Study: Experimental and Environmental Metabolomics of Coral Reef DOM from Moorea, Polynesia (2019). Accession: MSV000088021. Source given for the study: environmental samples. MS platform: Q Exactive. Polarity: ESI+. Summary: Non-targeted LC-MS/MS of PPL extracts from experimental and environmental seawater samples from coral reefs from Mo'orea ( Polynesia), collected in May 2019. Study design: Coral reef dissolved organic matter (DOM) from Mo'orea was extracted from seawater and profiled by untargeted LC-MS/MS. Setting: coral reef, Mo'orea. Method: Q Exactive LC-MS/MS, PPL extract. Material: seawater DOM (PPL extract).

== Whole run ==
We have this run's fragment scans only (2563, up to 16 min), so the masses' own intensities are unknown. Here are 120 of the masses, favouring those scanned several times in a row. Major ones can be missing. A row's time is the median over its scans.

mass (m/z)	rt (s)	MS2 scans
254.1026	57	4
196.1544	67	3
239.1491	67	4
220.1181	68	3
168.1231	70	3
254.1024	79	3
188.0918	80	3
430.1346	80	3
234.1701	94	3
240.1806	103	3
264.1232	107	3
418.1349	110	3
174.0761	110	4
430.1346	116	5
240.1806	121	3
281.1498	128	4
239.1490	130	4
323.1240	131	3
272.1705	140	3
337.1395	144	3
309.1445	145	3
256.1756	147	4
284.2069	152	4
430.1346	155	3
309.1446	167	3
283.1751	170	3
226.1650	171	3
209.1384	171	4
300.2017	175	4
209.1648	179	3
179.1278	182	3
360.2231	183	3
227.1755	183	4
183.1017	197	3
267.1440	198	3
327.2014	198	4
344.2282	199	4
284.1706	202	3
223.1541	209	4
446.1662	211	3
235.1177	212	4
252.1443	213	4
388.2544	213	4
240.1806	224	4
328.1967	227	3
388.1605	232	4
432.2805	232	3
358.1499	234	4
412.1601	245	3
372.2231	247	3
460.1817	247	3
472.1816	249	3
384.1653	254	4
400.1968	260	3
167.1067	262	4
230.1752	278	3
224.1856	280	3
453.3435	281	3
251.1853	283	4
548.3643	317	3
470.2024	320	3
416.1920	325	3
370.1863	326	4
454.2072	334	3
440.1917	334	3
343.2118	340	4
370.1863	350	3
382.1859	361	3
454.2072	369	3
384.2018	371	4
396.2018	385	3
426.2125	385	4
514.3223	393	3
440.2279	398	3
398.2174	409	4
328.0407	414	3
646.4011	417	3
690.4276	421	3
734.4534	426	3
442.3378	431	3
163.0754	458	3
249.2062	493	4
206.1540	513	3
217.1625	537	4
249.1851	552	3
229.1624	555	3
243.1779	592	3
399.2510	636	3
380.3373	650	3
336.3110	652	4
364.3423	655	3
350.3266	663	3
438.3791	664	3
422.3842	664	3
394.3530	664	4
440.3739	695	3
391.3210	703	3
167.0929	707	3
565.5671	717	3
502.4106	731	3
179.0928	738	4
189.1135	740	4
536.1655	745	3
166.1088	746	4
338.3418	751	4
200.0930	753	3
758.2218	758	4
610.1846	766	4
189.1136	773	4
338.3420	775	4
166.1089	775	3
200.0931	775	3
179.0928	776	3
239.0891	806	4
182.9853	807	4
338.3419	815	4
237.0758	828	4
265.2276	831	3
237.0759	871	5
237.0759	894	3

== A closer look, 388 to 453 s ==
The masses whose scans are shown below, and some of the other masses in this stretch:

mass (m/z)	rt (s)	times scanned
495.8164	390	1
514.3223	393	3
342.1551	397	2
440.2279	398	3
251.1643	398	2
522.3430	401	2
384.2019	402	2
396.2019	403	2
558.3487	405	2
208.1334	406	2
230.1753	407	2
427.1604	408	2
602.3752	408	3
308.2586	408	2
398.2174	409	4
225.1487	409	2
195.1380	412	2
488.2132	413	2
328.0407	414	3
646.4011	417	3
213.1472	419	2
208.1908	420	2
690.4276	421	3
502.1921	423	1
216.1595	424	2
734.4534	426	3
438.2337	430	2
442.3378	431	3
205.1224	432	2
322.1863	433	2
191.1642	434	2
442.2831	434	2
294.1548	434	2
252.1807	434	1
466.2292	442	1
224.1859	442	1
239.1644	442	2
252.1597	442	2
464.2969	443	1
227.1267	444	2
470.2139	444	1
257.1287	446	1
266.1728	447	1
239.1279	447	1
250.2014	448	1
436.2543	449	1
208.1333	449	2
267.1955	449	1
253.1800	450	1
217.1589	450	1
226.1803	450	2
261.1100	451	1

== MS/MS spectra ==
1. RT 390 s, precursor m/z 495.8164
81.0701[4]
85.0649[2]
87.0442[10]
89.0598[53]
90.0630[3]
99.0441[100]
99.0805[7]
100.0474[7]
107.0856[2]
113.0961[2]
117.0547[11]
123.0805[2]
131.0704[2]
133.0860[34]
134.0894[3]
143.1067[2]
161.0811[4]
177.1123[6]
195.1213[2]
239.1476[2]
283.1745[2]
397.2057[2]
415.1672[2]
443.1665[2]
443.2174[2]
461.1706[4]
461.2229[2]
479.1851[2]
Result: Low-mass fragments fit 133.0860 C6H13O3+, 117.0547 C5H9O3+, 99.0805 C6H11O+, 99.0441 C5H7O2+, 89.0598 C4H9O2+, 87.0442 C4H7O2+. No formula scored well. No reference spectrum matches.

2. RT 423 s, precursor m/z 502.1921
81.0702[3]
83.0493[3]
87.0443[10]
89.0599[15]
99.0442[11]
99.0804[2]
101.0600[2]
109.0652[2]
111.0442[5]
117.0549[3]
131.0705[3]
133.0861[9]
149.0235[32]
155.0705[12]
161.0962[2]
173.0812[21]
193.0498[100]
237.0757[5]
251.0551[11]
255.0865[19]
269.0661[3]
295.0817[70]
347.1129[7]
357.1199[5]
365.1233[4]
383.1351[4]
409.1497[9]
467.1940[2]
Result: Ion C22H32NO12+, likely [M+NH4]+ of C22H28O12; structure open. Class: Carboxylic acids and derivatives.
Fragment ions:
- 87.0443 C4H7O2+
- 89.0599 C4H9O2+
- 99.0442 C5H7O2+
- 111.0442 C6H7O2+
- 133.0861 C6H13O3+
- 149.0235 C8H5O3+
- 155.0705 C8H11O3+
- 173.0812 C8H13O4+
- 193.0498 C10H9O4+
- 237.0757 C12H13O5+
- 251.0551 C12H11O6+
- 255.0865 C12H15O6+
- 295.0817 C14H15O7+
- 383.1351 C18H23O9+
- 409.1497 C20H25O9+

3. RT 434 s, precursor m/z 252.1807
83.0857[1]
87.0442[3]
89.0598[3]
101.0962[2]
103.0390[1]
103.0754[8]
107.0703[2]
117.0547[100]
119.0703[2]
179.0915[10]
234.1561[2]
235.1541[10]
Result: Composition C11H26NO5+; not identified further. Class: Carboxylic acids and derivatives.
Fragment ions:
- 103.0754 C5H11O2+
- 117.0547 C5H9O3+
- 179.0915 C7H15O5+
- 235.1541 C11H23O5+

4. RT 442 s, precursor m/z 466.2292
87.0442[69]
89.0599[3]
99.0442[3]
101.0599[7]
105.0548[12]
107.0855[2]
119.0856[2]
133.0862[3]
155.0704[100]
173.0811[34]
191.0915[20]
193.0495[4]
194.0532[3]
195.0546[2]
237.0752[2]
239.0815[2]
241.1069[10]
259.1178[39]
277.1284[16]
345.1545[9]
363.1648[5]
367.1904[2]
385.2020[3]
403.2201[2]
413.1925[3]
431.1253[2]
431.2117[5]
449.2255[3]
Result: Likely CC(O)CC(=O)OC(C)CC(=O)OC(C)CC(=O)OC(C)CC(=O)OC(C)CC(=O)O (C20H32O11, [M+NH4]+). Class: Carboxylic acids and derivatives.
Possible structures for C20H32O11 [M+NH4]+ (probability):
- CC(O)CC(=O)OC(C)CC(=O)OC(C)CC(=O)OC(C)CC(=O)OC(C)CC(=O)O 0.72
- none of these 0.28
Fragment ions:
- 87.0442 C4H7O2+
- 101.0599 C5H9O2+
- 105.0548 C4H9O3+
- 155.0704 C8H11O3+
- 173.0811 C8H13O4+
- 191.0915 C8H15O5+
- 241.1069 C12H17O5+
- 259.1178 C12H19O6+
- 277.1284 C12H21O7+
- 345.1545 C16H25O8+
- 363.1648 C16H27O9+

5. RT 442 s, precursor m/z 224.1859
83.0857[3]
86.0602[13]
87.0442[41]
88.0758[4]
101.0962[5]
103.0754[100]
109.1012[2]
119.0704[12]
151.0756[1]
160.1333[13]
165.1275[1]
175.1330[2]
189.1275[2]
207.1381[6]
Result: Ion C10H26NO4+, likely [M+NH4]+ of C10H22O4; structure open.
Possible structures for C10H22O4 [M+NH4]+ (probability):
- 1-[2-(2,2-dimethoxyethoxy)ethoxy]butane, CCCCOCCOCC(OC)OC 0.19
- none of these 0.81
Fragment ions:
- 87.0442 C4H7O2+
- 101.0962 C6H13O+
- 103.0754 C5H11O2+
- 119.0704 C5H11O3+
- 160.1333 C8H18NO2+

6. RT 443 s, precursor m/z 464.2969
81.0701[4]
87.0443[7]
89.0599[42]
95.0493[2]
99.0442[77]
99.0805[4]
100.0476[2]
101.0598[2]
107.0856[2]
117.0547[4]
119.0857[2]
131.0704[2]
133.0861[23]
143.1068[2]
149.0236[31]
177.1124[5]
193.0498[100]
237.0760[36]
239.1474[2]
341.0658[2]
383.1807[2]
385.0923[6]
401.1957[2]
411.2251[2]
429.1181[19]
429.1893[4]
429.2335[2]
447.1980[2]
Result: Low-mass fragments fit 133.0861 C6H13O3+, 99.0442 C5H7O2+, 89.0599 C4H9O2+, 87.0443 C4H7O2+. No formula scored well. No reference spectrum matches.

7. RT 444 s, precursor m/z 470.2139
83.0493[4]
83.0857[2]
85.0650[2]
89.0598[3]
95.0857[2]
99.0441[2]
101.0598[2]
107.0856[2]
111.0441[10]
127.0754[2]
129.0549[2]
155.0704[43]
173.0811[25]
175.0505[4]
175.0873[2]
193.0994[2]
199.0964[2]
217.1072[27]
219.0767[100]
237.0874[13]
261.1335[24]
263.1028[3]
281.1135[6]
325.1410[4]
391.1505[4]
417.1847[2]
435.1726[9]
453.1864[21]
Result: Precursor ion composition C21H32N3O9+; no structure assigned.
Fragment ions:
- 83.0493 C5H7O+
- 111.0441 C6H7O2+
- 155.0704 C8H11O3+
- 173.0811 C8H13O4+
- 175.0505 C9H7N2O2+
- 217.1072 C10H17O5+
- 219.0767 C11H11N2O3+
- 237.0874 C11H13N2O4+
- 261.1335 C12H21O6+
- 281.1135 C13H17N2O5+
- 453.1864 C21H29N2O9+

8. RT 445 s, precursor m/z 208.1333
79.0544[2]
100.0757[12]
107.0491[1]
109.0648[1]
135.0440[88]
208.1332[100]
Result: Composition C12H18NO2+; not identified further. Class: Benzene and substituted derivatives.
Fragment ions:
- 100.0757 C5H10NO+
- 135.0440 C8H7O2+
- 208.1332 C12H18NO2+ (precursor)

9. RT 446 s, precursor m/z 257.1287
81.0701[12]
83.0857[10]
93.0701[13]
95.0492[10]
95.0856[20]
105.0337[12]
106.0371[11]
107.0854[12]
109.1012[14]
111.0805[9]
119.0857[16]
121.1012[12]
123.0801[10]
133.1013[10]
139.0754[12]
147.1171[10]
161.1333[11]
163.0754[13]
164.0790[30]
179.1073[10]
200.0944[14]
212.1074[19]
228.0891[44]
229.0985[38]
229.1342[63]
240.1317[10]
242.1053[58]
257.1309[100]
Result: Composition C15H17N2O2+; not identified further.
Fragment ions:
- 81.0701 C6H9+
- 83.0857 C6H11+
- 93.0701 C7H9+
- 95.0492 C6H7O+
- 95.0856 C7H11+
- 105.0337 C7H5O+
- 107.0854 C8H11+
- 109.1012 C8H13+
- 111.0805 C7H11O+
- 119.0857 C9H11+
- 121.1012 C9H13+
- 123.0801 C8H11O+
- 133.1013 C10H13+
- 139.0754 C8H11O2+
- 147.1171 C11H15+
- 161.1333 C12H17+
- 163.0754 C10H11O2+
- 179.1073 C11H15O2+
- 200.0944 C12H12N2O+•
- 212.1074 C14H14NO+
- 228.0891 C13H12N2O2+•
- 229.1342 C14H17N2O+
- 242.1053 C14H14N2O2+•
- 257.1309 C15H17N2O2+ (precursor)

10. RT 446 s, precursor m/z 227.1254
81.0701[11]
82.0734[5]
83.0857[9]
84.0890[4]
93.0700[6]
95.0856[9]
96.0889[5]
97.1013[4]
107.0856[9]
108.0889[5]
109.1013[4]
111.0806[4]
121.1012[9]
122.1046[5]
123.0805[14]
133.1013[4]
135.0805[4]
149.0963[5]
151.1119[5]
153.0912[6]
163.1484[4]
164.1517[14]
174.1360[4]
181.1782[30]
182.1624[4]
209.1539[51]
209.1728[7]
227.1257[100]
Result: Ion C10H20NaO4+, likely [M+Na]+ of C10H20O4; structure open.

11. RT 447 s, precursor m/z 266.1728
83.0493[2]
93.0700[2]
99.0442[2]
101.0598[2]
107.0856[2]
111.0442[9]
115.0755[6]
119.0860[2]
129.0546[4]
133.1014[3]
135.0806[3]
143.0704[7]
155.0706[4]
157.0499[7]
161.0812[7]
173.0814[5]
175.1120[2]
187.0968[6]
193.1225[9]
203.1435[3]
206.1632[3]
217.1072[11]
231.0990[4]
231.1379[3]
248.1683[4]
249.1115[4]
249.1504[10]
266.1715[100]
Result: Composition C13H25NNaO3+; not identified further. This ion alone may not settle the call.
Fragment ions:
- 83.0493 C5H7O+
- 93.0700 C7H9+
- 99.0442 C5H7O2+
- 101.0598 C5H9O2+
- 107.0856 C8H11+
- 111.0442 C6H7O2+
- 115.0755 C6H11O2+
- 119.0860 C9H11+
- 129.0546 C6H9O3+
- 133.1014 C10H13+
- 135.0806 C9H11O+
- 143.0704 C7H11O3+
- 155.0706 C8H11O3+
- 175.1120 C12H15O+
- 193.1225 C12H17O2+
- 266.1715 C13H25NNaO3+ (precursor)

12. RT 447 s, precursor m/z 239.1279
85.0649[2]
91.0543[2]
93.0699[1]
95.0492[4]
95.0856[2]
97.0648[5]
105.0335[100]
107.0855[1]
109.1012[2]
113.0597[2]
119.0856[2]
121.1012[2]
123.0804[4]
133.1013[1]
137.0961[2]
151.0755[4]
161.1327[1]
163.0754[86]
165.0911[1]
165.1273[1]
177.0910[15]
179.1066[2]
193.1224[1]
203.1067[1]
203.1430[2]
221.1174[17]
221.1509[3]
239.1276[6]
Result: Ion C13H19O4+, likely [M+H]+ of C13H18O4; structure open. Class: Benzene and substituted derivatives.
Fragment ions:
- 95.0492 C6H7O+
- 97.0648 C6H9O+
- 105.0335 C7H5O+
- 163.0754 C10H11O2+
- 177.0910 C11H13O2+
- 221.1174 C13H17O3+
- 239.1276 C13H19O4+ (precursor)

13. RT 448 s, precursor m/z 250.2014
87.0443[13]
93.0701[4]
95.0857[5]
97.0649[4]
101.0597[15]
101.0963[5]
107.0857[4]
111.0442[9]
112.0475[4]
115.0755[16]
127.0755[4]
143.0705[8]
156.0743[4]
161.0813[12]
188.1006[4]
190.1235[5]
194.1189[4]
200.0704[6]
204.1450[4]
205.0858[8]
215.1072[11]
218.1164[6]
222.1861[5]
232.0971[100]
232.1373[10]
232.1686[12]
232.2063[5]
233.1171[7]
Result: Ion formula probably C12H28NO4+. This ion alone may not settle the call.

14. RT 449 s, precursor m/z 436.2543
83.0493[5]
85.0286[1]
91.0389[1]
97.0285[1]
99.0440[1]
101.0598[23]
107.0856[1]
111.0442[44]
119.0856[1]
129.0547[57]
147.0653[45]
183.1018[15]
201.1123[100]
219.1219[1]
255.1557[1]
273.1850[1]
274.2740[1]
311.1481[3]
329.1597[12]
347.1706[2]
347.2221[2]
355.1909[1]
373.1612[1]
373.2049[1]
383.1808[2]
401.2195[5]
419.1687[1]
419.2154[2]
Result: [M+NH4]+ of C20H34O9; best candidate, uncertain: (AA-BD)2 linear, O=C(O)CCCCC(=O)OCCCCOC(=O)CCCCC(=O)OCCCCO. Class: Hydroxy acids and derivatives.
Possible structures for C20H34O9 [M+NH4]+ (probability):
- (AA-BD)2 linear, O=C(O)CCCCC(=O)OCCCCOC(=O)CCCCC(=O)OCCCCO 0.63
- none of these 0.37
Fragment ions:
- 83.0493 C5H7O+
- 101.0598 C5H9O2+
- 111.0442 C6H7O2+
- 129.0547 C6H9O3+
- 147.0653 C6H11O4+
- 183.1018 C10H15O3+
- 201.1123 C10H17O4+

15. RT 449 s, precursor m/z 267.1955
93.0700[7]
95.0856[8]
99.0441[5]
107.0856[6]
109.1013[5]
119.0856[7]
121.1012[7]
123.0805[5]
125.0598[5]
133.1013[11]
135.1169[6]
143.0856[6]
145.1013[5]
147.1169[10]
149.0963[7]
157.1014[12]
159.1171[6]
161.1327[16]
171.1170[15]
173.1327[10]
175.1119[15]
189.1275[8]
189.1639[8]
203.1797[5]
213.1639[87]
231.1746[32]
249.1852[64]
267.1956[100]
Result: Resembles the [M+H-H2O]+ spectrum of aphidicolin (CC1(CO)C(O)CCC2(C)C1CCC1CC3CC12CCC3(O)CO, m/z 321.2424); the precursor differs by -C4H6. Ion formula C16H27O3+. The scaffold is a hypothesis.
Fragment ions:
- 93.0700 C7H9+
- 95.0856 C7H11+
- 107.0856 C8H11+
- 109.1013 C8H13+
- 119.0856 C9H11+
- 121.1012 C9H13+
- 133.1013 C10H13+
- 135.1169 C10H15+
- 143.0856 C11H11+
- 145.1013 C11H13+
- 147.1169 C11H15+
- 149.0963 C10H13O+
- 161.1327 C12H17+
- 171.1170 C13H15+
- 173.1327 C13H17+
- 189.1275 C13H17O+
- 203.1797 C15H23+
- 213.1639 C16H21+
- 231.1746 C16H23O+
- 249.1852 C16H25O2+
- 267.1956 C16H27O3+ (precursor)

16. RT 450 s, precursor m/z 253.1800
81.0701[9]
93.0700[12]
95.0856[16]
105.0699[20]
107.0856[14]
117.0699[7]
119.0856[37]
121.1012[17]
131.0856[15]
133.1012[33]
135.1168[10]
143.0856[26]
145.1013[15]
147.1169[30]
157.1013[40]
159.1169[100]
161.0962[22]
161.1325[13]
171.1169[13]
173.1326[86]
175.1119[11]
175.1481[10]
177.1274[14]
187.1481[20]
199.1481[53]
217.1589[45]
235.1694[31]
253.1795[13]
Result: Ion C15H25O3+, likely [M+H]+ of C15H24O3; structure open.
Fragment ions:
- 81.0701 C6H9+
- 93.0700 C7H9+
- 95.0856 C7H11+
- 105.0699 C8H9+
- 107.0856 C8H11+
- 117.0699 C9H9+
- 119.0856 C9H11+
- 121.1012 C9H13+
- 131.0856 C10H11+
- 133.1012 C10H13+
- 135.1168 C10H15+
- 147.1169 C11H15+
- 157.1013 C12H13+
- 159.1169 C12H15+
- 161.1325 C12H17+
- 171.1169 C13H15+
- 173.1326 C13H17+
- 175.1119 C12H15O+
- 175.1481 C13H19+
- 177.1274 C12H17O+
- 187.1481 C14H19+
- 199.1481 C15H19+
- 217.1589 C15H21O+
- 235.1694 C15H23O2+
- 253.1795 C15H25O3+ (precursor)

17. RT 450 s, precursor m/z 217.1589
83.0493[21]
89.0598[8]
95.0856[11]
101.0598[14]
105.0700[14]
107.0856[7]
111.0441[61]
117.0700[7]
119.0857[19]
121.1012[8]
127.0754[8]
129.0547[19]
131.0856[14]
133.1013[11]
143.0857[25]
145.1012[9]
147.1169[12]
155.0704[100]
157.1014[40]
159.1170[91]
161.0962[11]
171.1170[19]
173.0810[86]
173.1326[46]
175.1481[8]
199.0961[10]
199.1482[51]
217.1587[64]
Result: Composition C15H21O+; not identified further.
Fragment ions:
- 83.0493 C5H7O+
- 95.0856 C7H11+
- 105.0700 C8H9+
- 107.0856 C8H11+
- 117.0700 C9H9+
- 119.0857 C9H11+
- 121.1012 C9H13+
- 131.0856 C10H11+
- 133.1013 C10H13+
- 143.0857 C11H11+
- 145.1012 C11H13+
- 147.1169 C11H15+
- 157.1014 C12H13+
- 159.1170 C12H15+
- 161.0962 C11H13O+
- 171.1170 C13H15+
- 173.1326 C13H17+
- 175.1481 C13H19+
- 199.1482 C15H19+
- 217.1587 C15H21O+ (precursor)

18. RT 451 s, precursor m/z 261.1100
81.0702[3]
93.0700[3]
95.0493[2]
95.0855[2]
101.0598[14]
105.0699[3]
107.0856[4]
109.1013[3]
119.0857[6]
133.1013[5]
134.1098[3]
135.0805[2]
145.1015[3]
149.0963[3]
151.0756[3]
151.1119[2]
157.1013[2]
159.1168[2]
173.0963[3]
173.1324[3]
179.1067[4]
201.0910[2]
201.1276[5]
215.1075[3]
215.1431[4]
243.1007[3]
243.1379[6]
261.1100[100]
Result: Comes out with scan 12, and together they fit one molecule, C13H18O4, as [M+H]+ there and [M+Na]+ here. So this ion is probably C13H18NaO4+.
Fragment ions:
- 81.0702 C6H9+
- 93.0700 C7H9+
- 95.0493 C6H7O+
- 95.0855 C7H11+
- 101.0598 C5H9O2+
- 105.0699 C8H9+
- 107.0856 C8H11+
- 109.1013 C8H13+
- 119.0857 C9H11+
- 133.1013 C10H13+
- 134.1098 C10H14+•
- 135.0805 C9H11O+
- 145.1015 C11H13+
- 149.0963 C10H13O+
- 151.0756 C9H11O2+
- 151.1119 C10H15O+
- 157.1013 C12H13+
- 159.1168 C12H15+
- 173.0963 C12H13O+
- 179.1067 C11H15O2+
- 201.0910 C13H13O2+
- 261.1100 C13H18NaO4+ (precursor)

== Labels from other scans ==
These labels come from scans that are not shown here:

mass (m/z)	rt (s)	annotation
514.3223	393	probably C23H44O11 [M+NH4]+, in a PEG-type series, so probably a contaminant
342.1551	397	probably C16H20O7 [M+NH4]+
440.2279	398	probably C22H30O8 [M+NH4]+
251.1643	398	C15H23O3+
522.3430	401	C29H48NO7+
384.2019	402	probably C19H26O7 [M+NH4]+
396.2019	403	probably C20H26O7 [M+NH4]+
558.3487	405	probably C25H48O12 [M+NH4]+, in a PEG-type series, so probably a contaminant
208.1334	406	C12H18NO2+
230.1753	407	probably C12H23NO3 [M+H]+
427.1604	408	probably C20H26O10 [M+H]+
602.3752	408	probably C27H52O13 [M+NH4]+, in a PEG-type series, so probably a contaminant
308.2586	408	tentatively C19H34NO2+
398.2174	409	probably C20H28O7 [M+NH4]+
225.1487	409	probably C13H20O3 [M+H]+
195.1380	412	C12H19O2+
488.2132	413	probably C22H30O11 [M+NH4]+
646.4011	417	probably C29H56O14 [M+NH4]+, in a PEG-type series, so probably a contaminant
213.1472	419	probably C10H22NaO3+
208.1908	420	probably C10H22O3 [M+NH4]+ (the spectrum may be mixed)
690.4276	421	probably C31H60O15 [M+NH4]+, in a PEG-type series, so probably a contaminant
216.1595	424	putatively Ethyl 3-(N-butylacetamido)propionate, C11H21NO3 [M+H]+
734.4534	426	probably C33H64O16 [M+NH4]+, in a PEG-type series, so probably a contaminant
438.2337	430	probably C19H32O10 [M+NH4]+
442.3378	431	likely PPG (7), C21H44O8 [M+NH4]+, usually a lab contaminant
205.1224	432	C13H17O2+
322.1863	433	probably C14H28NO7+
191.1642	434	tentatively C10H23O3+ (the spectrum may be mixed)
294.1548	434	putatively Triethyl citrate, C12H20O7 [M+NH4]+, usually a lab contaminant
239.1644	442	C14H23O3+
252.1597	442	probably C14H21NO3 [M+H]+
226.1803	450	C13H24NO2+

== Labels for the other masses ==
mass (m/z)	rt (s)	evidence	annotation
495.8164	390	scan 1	unknown
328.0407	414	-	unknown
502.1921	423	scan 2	probably C22H28O12 [M+NH4]+
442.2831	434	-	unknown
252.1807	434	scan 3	C11H26NO5+
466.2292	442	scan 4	likely CC(O)CC(=O)OC(C)CC(=O)OC(C)CC(=O)OC(C)CC(=O)OC(C)CC(=O)O, C20H32O11 [M+NH4]+
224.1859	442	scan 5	probably C10H22O4 [M+NH4]+
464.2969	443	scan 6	unknown
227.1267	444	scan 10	probably C10H20O4 [M+Na]+
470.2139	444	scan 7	C21H32N3O9+
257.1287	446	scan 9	C15H17N2O2+
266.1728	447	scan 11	probably C13H25NNaO3+
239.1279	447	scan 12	probably C13H18O4 [M+H]+
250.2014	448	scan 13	tentatively C12H28NO4+
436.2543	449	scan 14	tentatively (AA-BD)2 linear, C20H34O9 [M+NH4]+, usually a lab contaminant
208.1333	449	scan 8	C12H18NO2+
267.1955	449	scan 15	C16H27O3+
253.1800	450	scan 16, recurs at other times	probably C15H24O3 [M+H]+ (perhaps background, or a peak's tail)
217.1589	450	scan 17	C15H21O+
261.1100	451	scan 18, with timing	probably [M+Na]+ of the molecule that gives 239.1279 (C13H18O4)

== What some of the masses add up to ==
- At 447 s, 2 masses probably come from one molecule, C13H18O4: 239.1279 [M+H]+ and 261.1100 [M+Na]+.